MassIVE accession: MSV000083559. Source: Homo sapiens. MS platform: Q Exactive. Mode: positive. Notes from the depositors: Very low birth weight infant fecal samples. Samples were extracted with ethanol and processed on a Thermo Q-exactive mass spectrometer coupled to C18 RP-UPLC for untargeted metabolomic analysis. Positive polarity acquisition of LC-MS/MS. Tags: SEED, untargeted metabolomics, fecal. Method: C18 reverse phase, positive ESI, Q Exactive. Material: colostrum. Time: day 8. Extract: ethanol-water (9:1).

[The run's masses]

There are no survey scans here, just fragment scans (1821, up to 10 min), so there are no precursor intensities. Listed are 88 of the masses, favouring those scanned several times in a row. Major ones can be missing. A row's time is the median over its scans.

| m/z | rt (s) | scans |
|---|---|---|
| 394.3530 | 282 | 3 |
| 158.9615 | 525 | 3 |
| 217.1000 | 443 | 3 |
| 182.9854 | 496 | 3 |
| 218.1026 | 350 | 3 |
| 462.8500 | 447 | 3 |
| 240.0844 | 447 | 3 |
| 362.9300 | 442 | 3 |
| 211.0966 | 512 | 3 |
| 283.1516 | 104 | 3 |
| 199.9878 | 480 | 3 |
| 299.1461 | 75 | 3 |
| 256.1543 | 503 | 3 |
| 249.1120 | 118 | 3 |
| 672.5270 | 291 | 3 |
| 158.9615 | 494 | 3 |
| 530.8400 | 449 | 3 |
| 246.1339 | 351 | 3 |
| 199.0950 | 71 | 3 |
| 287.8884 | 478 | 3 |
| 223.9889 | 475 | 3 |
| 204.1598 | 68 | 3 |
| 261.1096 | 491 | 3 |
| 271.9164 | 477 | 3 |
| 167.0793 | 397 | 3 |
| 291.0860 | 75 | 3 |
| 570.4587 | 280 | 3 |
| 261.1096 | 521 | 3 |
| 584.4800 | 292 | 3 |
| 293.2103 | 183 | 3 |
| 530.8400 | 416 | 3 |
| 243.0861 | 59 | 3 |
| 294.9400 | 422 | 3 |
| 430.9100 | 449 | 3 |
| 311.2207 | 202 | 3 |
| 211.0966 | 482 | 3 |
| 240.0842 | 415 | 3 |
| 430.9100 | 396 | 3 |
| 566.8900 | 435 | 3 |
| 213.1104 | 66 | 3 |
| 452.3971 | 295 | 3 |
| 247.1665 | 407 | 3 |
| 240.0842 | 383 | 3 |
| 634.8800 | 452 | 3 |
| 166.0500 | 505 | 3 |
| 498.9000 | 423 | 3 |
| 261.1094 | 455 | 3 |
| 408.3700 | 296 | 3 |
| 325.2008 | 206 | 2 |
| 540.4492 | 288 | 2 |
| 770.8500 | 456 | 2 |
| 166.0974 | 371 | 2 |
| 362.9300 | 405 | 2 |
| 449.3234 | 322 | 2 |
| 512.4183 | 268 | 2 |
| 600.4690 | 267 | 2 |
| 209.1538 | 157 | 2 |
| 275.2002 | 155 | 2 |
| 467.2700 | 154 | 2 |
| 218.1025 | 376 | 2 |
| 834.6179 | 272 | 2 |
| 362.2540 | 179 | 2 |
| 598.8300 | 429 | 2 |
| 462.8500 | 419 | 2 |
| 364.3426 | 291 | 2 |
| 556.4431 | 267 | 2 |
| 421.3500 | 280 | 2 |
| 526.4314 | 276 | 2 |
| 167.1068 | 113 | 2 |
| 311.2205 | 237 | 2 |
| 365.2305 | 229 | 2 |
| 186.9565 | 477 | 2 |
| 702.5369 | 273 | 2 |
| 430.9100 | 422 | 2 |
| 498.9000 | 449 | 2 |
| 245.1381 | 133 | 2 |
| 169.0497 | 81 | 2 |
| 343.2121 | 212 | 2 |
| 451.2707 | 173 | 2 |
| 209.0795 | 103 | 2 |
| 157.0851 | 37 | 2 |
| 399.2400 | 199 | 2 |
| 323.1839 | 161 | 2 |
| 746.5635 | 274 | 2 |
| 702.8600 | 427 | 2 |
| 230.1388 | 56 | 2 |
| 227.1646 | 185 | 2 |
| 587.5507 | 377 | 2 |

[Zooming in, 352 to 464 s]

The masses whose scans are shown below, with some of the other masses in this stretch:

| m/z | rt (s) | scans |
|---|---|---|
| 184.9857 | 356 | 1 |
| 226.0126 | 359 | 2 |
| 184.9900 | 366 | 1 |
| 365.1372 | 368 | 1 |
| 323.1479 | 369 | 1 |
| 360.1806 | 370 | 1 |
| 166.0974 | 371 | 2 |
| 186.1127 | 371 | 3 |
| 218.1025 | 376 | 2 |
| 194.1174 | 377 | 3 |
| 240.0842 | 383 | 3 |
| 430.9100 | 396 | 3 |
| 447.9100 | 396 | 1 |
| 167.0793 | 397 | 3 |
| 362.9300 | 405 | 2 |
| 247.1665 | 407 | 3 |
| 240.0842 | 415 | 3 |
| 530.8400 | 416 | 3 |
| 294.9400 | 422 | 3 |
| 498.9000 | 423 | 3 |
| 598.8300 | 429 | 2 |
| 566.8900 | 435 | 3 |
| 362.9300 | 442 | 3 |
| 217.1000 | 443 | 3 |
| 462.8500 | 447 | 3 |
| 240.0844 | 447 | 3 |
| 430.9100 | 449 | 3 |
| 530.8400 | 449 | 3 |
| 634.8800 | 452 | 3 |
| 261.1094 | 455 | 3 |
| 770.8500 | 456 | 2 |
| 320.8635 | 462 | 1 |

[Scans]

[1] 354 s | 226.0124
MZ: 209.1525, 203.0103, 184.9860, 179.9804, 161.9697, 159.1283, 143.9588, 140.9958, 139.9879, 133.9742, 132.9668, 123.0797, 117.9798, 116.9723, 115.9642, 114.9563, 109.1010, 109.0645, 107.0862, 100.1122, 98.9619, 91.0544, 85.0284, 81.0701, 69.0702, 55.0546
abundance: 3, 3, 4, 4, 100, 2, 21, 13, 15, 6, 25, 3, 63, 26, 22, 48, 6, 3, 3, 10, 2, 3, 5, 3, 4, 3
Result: Reads as inorganic or metal-containing ion.

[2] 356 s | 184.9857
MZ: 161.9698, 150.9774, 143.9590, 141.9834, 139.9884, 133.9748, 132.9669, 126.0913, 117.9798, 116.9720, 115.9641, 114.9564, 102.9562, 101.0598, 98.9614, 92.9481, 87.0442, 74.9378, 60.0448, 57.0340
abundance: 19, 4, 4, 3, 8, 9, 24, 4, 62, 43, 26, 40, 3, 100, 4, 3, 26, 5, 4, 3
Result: Reads as inorganic or metal-containing ion.

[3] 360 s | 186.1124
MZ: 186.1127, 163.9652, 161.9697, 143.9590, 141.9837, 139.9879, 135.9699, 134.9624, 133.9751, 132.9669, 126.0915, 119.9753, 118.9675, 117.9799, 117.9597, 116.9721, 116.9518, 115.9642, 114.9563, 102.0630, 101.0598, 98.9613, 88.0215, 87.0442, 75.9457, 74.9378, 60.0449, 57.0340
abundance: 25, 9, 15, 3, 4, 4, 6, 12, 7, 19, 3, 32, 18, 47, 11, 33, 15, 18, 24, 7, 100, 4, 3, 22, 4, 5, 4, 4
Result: Ion formula probably C9H16NO3+. Some main peaks are unassigned, so the spectrum may be mixed.

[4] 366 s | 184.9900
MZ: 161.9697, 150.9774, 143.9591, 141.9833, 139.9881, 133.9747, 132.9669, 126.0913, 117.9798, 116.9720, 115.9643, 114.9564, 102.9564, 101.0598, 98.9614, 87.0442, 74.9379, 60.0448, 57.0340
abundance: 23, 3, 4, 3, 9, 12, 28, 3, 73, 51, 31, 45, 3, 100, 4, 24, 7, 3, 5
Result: Reads as inorganic or metal-containing ion.

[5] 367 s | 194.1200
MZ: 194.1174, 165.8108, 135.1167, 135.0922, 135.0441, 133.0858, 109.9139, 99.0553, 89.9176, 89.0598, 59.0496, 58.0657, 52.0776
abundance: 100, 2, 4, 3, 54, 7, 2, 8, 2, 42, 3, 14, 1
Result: Likely formula C11H15NO2 ([M+H]+, ion C11H16NO2+).
Structure candidates for C11H15NO2 [M+H]+, most likely first: Butyl 4-aminobenzoate, CCCCOC(=O)c1ccc(N)cc1: 20% | pentyl pyridine-4-carboxylate, CCCCCOC(=O)c1ccncc1: 4% | something else: 76%
Annotated peaks: 58.0657 C3H8N+ | 59.0496 C3H7O+ | 135.0441 C8H7O2+ loss of C3H9N | 135.1167 C10H15+ loss of CHNO2 | 194.1174 C11H16NO2+ (precursor)

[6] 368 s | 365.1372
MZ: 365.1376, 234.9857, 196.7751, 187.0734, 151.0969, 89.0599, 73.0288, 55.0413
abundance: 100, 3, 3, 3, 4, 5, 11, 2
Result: [M+Na]+ of C20H22O5; best candidate, uncertain: Di(propylene glycol) dibenzoate, CC(COCC(C)OC(=O)c1ccccc1)OC(=O)c1ccccc1. Likely class: Benzene and substituted derivatives. Another ion of the same compound would help confirm this.
Annotated peaks: 73.0288 C3H5O2+ | 151.0969 C6H15O4+ | 187.0734 C10H12NaO2+ | 365.1376 C20H22NaO5+ (precursor)

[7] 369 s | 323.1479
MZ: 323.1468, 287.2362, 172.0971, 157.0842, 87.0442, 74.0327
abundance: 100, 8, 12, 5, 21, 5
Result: Ion formula probably C15H24NaO6+. This scan alone may not settle the call.
Annotated peaks: 87.0442 C4H7O2+ | 157.0842 C6H14NaO3+ | 323.1468 C15H24NaO6+ (precursor)

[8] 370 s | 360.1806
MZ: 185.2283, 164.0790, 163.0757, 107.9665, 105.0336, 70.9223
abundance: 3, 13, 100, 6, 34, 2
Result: [M+NH4]+ of C20H22O5; best candidate, uncertain: Di(propylene glycol) dibenzoate, CC(COCC(C)OC(=O)c1ccccc1)OC(=O)c1ccccc1. Likely class: Benzene and substituted derivatives.
Structure candidates for C20H22O5 [M+NH4]+, most likely first: Di(propylene glycol) dibenzoate, CC(COCC(C)OC(=O)c1ccccc1)OC(=O)c1ccccc1: 63% | 2-(2-benzoyloxypropoxy)propyl benzoate, CC(COC(=O)c1ccccc1)OCC(C)OC(=O)c1ccccc1: 14% | 2-(1-benzoyloxypropan-2-yloxy)propyl benzoate, CC(COC(=O)c1ccccc1)OC(C)COC(=O)c1ccccc1: 6% | 3-(3-benzoyloxypropoxy)propyl benzoate, O=C(OCCCOCCCOC(=O)c1ccccc1)c1ccccc1: 4% | something else: 13%
Annotated peaks: 105.0336 C7H5O+ | 163.0757 C10H11O2+

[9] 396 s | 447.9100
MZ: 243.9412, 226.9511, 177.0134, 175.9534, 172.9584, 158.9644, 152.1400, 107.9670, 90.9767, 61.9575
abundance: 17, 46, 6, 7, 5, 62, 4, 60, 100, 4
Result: Reads as inorganic or metal-containing ion.

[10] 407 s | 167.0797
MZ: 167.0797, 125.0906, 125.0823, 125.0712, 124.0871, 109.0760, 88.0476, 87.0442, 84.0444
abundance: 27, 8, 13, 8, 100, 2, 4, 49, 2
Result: Small ions: 125.0823 C5H9N4+, 125.0712 C6H9N2O+, 87.0442 C4H7O2+. Formula: undetermined. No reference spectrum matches.

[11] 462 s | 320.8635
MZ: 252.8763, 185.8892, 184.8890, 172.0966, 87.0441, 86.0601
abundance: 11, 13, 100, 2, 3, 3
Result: Reads as inorganic or metal-containing ion.

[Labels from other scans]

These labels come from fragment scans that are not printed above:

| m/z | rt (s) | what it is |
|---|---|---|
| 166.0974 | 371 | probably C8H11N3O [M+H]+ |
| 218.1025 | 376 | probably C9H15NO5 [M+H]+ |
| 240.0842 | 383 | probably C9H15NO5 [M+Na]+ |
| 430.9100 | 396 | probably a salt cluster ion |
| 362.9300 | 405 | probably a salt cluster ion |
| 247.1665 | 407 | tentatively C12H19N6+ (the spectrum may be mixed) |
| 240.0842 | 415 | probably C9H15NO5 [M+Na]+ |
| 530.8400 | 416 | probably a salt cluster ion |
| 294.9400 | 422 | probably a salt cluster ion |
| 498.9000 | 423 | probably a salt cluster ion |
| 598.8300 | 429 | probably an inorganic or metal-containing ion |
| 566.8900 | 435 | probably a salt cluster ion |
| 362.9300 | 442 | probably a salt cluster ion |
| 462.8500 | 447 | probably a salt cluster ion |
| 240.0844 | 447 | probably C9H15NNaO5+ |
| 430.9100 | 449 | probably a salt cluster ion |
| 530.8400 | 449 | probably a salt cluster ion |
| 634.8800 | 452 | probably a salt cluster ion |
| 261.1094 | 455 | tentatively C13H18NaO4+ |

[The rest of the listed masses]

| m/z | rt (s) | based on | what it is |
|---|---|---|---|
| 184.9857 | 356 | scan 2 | probably an inorganic or metal-containing ion |
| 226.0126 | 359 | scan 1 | probably an inorganic or metal-containing ion |
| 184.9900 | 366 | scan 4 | probably an inorganic or metal-containing ion |
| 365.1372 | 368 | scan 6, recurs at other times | tentatively Di(propylene glycol) dibenzoate, C20H22O5 [M+Na]+, usually a lab contaminant (perhaps background, or a peak's tail) |
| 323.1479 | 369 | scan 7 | tentatively C15H24NaO6+ |
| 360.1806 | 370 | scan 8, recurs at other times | tentatively Di(propylene glycol) dibenzoate, C20H22O5 [M+NH4]+, usually a lab contaminant (perhaps background, or a peak's tail) |
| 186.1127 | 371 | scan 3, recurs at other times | tentatively C9H16NO3+ (the spectrum may be mixed) (perhaps background, or a peak's tail) |
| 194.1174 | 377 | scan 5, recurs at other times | probably C11H15NO2 [M+H]+ (perhaps background, or a peak's tail) |
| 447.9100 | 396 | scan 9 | probably an inorganic or metal-containing ion |
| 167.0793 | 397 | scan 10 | unassigned |
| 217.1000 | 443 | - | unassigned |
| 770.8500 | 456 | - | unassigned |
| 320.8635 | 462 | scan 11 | probably an inorganic or metal-containing ion |